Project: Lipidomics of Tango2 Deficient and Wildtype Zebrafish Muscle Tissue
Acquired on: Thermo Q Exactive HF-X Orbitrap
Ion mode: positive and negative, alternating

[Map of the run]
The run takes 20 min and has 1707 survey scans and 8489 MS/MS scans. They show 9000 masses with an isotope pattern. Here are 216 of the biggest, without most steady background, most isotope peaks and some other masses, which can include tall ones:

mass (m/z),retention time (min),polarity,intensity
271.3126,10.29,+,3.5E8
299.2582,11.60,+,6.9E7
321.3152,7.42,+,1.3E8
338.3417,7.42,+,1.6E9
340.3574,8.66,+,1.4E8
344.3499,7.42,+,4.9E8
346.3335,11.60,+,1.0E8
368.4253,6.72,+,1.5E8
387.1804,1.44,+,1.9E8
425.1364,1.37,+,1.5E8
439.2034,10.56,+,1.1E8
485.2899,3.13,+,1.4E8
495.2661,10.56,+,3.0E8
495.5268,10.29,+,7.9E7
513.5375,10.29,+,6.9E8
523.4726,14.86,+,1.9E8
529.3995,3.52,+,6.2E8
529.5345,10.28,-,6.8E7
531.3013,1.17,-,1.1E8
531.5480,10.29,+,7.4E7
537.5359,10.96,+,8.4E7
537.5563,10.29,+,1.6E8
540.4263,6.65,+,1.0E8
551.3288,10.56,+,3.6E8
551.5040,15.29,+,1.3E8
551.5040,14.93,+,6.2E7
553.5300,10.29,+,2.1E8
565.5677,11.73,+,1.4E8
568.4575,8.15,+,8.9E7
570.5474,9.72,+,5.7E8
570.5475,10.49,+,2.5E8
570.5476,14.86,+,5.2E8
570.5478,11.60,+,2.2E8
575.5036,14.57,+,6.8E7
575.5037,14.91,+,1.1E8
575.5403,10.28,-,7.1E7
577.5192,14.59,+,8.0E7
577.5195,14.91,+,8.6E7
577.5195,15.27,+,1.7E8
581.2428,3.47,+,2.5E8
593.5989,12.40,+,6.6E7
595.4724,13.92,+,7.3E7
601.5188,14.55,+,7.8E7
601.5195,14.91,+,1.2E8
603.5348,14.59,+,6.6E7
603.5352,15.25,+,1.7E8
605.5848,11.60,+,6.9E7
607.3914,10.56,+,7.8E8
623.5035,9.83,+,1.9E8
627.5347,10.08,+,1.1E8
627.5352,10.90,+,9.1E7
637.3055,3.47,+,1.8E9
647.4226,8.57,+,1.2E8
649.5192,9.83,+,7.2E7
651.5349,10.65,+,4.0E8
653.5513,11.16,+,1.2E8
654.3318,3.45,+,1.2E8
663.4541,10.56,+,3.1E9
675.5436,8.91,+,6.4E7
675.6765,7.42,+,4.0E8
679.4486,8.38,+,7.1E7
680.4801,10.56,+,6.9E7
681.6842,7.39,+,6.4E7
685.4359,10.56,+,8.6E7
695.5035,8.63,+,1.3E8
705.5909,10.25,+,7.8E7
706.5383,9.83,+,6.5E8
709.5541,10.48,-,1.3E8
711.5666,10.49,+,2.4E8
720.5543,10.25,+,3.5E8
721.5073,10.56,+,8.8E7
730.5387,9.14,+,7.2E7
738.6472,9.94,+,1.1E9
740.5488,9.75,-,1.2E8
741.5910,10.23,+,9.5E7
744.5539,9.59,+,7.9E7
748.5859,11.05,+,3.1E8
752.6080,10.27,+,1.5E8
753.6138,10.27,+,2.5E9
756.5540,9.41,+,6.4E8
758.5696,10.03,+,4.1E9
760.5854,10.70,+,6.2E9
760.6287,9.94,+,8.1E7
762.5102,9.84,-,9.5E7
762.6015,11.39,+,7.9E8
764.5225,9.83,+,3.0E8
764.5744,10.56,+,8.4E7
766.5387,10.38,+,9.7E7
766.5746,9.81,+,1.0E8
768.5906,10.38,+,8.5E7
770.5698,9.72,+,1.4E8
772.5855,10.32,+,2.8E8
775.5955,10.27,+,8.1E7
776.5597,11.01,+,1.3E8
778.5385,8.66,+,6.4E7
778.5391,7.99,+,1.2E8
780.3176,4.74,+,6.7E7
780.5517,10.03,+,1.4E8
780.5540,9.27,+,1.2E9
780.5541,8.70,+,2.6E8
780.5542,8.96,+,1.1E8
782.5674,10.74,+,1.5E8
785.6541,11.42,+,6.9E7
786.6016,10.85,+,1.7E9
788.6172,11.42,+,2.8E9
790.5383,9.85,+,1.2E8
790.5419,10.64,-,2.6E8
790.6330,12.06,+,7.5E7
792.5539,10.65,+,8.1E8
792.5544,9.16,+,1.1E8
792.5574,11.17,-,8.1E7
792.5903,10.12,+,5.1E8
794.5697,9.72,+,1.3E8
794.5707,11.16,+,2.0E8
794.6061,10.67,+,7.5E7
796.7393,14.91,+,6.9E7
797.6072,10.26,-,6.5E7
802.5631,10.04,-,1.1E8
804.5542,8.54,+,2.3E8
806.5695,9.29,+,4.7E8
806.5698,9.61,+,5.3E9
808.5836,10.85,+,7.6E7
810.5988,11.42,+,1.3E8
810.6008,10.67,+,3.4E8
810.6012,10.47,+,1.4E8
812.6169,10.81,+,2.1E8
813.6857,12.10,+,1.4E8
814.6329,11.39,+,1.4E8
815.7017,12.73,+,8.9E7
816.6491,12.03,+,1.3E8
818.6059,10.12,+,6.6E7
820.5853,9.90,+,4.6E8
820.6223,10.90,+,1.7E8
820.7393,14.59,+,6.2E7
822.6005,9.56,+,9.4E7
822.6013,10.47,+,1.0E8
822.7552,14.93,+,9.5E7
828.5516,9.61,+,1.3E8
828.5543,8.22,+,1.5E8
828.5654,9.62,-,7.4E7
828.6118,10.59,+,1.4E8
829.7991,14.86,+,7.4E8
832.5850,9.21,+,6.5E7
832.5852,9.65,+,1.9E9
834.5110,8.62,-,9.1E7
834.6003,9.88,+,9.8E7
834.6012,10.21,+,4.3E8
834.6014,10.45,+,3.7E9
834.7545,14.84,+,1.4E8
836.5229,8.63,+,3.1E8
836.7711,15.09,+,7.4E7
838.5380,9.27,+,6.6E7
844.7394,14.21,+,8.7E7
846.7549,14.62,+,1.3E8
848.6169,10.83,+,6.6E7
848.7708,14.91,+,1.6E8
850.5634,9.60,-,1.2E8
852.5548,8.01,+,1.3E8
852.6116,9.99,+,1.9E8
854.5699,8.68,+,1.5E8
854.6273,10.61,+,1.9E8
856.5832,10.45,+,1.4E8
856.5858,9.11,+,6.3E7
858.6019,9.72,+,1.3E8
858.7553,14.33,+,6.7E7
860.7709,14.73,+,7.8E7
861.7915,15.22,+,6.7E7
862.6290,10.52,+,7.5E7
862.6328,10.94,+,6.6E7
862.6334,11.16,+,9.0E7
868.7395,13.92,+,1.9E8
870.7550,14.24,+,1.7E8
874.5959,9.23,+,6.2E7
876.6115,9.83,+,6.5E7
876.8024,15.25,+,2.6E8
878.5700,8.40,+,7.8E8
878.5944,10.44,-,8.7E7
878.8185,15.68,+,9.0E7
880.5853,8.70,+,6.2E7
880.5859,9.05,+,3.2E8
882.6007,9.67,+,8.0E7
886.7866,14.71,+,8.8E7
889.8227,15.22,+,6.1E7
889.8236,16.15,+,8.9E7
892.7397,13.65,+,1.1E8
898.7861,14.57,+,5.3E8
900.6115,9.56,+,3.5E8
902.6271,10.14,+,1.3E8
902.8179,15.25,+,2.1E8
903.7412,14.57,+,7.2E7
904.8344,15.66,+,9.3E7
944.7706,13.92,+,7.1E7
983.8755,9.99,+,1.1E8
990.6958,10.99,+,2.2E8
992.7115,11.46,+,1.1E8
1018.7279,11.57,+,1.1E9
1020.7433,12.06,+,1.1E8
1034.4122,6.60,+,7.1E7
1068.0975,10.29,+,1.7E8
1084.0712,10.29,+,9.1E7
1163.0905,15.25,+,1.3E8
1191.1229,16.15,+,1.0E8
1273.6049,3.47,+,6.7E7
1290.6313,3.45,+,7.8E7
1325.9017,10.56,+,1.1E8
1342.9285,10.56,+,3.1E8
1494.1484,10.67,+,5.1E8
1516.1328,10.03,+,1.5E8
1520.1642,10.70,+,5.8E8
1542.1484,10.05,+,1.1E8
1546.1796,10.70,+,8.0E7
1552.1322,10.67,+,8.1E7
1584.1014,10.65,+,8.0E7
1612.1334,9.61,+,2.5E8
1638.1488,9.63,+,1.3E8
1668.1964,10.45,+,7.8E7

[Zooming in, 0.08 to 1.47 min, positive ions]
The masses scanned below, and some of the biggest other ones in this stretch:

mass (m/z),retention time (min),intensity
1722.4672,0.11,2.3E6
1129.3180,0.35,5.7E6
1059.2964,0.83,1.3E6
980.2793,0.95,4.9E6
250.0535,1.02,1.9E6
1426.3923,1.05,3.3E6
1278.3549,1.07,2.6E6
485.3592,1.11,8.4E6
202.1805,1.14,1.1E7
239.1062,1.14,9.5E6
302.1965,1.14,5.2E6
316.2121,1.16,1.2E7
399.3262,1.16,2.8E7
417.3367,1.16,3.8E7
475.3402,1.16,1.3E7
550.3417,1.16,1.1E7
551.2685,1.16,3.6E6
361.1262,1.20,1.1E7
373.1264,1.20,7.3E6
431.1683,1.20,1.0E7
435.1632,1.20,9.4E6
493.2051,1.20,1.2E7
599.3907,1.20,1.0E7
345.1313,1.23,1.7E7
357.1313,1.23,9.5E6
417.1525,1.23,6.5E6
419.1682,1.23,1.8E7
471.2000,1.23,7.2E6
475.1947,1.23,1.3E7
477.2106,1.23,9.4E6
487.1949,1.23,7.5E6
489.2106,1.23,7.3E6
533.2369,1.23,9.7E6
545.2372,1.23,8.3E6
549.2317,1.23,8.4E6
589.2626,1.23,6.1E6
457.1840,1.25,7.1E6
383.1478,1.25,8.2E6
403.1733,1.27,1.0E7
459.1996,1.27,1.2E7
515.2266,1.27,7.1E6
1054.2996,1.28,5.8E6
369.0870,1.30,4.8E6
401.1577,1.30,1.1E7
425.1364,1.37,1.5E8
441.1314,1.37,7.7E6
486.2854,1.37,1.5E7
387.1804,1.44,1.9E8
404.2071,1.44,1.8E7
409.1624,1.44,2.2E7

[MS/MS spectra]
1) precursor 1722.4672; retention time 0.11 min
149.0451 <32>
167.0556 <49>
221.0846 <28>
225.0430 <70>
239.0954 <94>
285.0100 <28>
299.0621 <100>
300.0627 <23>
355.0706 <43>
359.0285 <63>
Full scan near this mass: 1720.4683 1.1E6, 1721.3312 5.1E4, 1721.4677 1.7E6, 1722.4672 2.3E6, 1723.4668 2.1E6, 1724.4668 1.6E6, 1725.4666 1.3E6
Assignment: Reads as siloxane background ion. Confidence 0.95.

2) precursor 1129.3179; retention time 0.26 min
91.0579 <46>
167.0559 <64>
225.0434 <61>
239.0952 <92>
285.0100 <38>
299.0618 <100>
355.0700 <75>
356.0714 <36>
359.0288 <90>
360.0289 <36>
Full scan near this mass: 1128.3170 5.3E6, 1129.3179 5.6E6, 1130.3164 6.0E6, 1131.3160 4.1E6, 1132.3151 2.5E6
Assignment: Reads as siloxane background ion. Confidence 0.95.

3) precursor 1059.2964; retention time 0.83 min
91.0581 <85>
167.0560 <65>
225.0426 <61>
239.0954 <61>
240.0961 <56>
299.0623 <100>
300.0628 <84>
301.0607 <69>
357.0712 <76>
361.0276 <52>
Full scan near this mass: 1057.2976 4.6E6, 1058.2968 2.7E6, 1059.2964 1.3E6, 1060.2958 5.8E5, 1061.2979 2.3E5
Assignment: Unassigned.

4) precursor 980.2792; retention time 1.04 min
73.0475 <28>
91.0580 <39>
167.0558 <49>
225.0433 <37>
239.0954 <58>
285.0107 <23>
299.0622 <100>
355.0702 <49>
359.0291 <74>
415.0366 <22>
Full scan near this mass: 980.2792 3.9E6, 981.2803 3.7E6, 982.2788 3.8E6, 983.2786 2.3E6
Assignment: Reads as siloxane background ion. Confidence 0.95.

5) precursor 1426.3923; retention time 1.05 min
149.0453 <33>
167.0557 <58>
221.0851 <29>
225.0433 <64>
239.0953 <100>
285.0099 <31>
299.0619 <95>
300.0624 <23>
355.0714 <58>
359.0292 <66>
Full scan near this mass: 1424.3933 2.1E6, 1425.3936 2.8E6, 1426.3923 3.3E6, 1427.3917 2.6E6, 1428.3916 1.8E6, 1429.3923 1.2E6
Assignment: Reads as siloxane background ion. Confidence 0.95.

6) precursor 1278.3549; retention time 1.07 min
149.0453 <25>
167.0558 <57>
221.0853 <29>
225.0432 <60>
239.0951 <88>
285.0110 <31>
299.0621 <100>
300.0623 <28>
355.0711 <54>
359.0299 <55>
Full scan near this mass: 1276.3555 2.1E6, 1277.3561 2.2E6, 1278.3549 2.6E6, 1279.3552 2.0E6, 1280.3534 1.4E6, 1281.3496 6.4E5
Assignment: Reads as siloxane background ion. Confidence 0.95.

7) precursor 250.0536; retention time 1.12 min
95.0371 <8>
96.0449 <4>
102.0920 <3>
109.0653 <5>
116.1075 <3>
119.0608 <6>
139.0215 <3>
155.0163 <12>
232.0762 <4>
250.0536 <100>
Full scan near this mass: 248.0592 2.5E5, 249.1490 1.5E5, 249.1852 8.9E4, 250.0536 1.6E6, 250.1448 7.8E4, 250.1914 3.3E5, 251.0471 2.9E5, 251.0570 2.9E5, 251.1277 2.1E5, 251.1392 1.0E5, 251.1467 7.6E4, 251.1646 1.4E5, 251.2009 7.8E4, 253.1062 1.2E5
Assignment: By mass alone: 109.0653 C7H9O+, 96.0449 C5H6NO+.

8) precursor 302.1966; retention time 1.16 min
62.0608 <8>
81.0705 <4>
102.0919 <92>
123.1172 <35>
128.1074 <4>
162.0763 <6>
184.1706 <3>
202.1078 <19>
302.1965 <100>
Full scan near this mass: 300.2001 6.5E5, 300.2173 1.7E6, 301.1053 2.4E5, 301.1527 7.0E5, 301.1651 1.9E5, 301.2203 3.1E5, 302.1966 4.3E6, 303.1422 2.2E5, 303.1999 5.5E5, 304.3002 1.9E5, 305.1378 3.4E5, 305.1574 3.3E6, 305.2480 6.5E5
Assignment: Tentatively CC1(C)CC(OC(=O)CCC(=O)O)CC(C)(C)N1CCO or a related isomer (C15H27NO5, [M+H]+). Confidence 0.51.
Peaks: 62.0608: C2H8NO+ | 81.0705: C6H9+ | 102.0919: C5H12NO+ | 123.1172: C9H15+ | 128.1074: C7H14NO+ | 162.0763: C6H12NO4+ | 202.1078: C9H16NO4+ | 302.1965: C15H28NO5+ (precursor)

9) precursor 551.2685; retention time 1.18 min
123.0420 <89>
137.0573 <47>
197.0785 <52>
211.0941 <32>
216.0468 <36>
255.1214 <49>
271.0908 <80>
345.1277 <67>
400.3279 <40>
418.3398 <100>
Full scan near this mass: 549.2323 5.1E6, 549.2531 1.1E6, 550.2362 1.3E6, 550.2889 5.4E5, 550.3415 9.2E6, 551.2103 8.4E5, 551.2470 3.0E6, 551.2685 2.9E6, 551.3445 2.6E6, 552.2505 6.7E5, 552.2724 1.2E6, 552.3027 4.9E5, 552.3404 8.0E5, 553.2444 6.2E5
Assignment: No annotation. The spectrum may be mixed.

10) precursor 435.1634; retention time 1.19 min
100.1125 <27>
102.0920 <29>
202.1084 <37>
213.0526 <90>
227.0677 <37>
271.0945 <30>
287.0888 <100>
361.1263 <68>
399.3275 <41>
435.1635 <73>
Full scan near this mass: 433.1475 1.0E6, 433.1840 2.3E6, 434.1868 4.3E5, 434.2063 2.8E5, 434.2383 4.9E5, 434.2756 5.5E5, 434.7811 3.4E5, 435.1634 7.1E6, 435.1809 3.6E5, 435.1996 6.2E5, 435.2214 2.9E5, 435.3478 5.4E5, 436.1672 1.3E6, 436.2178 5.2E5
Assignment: By mass alone: 102.0920 C5H12NO+, 100.1125 C6H14N+.

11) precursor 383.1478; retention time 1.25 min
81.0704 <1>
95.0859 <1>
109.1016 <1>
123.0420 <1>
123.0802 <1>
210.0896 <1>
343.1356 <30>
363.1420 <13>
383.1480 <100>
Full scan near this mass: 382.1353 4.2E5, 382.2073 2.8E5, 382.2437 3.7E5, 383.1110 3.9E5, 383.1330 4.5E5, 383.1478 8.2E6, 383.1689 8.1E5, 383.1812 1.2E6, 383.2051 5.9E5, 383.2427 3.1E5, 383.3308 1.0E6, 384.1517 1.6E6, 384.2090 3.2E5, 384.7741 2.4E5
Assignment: Tentative composition C20H24NaO6+. Another ion of the same compound would help confirm this.

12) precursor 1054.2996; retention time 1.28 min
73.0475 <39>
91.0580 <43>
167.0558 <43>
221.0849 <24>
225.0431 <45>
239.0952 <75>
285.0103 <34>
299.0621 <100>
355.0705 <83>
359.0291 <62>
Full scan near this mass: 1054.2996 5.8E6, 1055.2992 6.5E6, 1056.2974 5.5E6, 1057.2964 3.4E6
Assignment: No annotation.

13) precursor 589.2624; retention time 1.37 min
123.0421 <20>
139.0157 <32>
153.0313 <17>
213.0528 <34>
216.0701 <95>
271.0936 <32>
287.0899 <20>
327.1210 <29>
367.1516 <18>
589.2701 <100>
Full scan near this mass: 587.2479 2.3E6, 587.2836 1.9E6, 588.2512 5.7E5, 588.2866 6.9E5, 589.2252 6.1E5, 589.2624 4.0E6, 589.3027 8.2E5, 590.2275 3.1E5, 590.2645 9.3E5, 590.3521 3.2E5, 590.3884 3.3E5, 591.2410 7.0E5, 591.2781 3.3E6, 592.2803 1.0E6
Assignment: No annotation.

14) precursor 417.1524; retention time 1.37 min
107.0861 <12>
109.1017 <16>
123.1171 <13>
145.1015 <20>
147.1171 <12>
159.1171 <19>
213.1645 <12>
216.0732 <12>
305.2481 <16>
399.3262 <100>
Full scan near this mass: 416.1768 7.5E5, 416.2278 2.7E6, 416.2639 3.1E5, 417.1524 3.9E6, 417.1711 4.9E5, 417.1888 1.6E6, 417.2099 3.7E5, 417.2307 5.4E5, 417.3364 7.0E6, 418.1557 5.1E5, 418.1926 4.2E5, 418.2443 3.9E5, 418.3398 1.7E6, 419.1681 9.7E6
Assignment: By mass alone: 159.1171 C12H15+, 147.1171 C11H15+, 145.1015 C11H13+, 123.1171 C9H15+, 109.1017 C8H13+, 107.0861 C8H11+. The spectrum may be mixed.

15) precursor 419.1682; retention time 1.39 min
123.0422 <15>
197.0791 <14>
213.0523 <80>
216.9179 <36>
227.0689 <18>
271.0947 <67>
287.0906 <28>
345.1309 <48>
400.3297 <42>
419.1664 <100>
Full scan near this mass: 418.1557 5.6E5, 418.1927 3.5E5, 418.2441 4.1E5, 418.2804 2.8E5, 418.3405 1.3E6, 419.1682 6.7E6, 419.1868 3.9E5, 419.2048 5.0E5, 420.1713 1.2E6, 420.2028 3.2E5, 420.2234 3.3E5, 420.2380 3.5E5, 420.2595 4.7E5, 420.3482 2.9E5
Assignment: Unassigned.

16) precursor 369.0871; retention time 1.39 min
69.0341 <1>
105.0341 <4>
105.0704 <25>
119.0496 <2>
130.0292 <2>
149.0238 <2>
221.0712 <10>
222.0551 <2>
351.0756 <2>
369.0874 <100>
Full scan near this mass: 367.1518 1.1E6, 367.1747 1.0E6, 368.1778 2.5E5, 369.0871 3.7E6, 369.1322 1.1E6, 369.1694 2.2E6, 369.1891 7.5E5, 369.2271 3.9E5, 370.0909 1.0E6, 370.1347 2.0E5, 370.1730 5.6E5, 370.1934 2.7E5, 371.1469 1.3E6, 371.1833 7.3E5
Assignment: C22H13N2O4+; most likely C22H12N2O4 as [M+H]+. No structure assigned. The spectrum may be mixed.

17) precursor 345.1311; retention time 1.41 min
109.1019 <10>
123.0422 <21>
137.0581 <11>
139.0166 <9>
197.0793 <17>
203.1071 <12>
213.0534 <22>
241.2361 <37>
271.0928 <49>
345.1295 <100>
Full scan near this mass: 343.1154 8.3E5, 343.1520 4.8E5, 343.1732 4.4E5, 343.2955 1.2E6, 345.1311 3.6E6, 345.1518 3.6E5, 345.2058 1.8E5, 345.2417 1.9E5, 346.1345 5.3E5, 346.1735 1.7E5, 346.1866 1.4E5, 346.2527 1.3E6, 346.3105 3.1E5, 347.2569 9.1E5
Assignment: By mass alone: 109.1019 C8H13+.

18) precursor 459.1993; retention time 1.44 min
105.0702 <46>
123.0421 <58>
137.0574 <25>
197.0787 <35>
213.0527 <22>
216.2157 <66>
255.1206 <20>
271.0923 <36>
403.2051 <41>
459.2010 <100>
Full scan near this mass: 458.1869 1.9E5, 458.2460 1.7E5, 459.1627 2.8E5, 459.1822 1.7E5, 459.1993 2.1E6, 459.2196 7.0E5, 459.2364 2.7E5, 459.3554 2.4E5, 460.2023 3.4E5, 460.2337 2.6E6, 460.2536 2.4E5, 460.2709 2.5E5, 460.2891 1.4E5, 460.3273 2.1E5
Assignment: Tentative composition C23H32NaO8+. This scan alone may not settle the call. Confidence 0.71.
Peaks: 105.0702: C8H9+ | 123.0421: C5H8NaO2+ | 137.0574: C6H10NaO2+ | 197.0787: C8H14NaO4+ | 213.0527: C11H10NaO3+ | 255.1206: C11H20NaO5+ | 459.2010: C23H32NaO8+ (precursor)

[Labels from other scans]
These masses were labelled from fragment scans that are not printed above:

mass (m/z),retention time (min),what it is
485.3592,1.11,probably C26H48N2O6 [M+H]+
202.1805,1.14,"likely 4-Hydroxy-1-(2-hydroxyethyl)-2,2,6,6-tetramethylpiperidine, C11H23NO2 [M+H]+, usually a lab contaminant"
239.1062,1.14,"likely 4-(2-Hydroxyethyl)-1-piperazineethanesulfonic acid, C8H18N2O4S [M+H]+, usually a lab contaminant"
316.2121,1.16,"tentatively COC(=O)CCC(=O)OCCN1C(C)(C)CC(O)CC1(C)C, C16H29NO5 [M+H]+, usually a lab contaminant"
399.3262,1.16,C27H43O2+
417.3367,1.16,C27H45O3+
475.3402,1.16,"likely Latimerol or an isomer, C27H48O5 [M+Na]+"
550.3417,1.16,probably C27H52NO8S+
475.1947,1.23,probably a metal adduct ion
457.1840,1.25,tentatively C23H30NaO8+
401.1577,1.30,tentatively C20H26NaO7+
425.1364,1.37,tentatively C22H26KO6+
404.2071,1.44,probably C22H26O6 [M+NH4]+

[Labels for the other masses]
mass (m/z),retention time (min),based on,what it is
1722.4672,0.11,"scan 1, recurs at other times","probably a siloxane background ion (perhaps background, or a peak's tail)"
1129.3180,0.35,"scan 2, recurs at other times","probably a siloxane background ion (perhaps background, or a peak's tail)"
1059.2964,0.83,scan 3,unlabelled
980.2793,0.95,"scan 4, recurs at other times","probably a siloxane background ion (perhaps background, or a peak's tail)"
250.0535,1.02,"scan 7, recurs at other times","unlabelled (perhaps background, or a peak's tail)"
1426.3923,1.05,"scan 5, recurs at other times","probably a siloxane background ion (perhaps background, or a peak's tail)"
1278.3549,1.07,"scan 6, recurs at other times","probably a siloxane background ion (perhaps background, or a peak's tail)"
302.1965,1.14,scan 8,"tentatively CC1(C)CC(OC(=O)CCC(=O)O)CC(C)(C)N1CCO or an isomer, C15H27NO5 [M+H]+, usually a lab contaminant"
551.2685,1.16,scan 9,unlabelled
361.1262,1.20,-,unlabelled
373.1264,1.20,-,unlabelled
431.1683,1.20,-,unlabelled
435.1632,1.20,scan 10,unlabelled
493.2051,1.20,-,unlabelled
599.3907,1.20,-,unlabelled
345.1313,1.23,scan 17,unlabelled
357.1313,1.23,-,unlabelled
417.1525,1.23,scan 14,unlabelled
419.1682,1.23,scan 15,unlabelled
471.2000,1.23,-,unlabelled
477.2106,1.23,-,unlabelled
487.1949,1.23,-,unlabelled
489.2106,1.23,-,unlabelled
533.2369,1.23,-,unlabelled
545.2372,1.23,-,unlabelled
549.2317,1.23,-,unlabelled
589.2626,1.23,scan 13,unlabelled
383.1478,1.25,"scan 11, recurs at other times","tentatively C20H24NaO6+ (perhaps background, or a peak's tail)"
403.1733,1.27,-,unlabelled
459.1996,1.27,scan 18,tentatively C23H32NaO8+
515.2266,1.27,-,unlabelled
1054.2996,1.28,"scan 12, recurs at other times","unlabelled (perhaps background, or a peak's tail)"
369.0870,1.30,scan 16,probably C22H12N2O4 [M+H]+ (the spectrum may be mixed)
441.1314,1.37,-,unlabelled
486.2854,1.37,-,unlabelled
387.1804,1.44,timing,probably [M+H]+ of the molecule that gives 404.2071 (C22H26O6)
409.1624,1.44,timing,probably [M+Na]+ of the molecule that gives 404.2071 (C22H26O6)

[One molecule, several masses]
- At 1.44 min, 3 masses probably come from one molecule, C22H26O6: 404.2071 [M+NH4]+, 387.1804 [M+H]+ and 409.1624 [M+Na]+.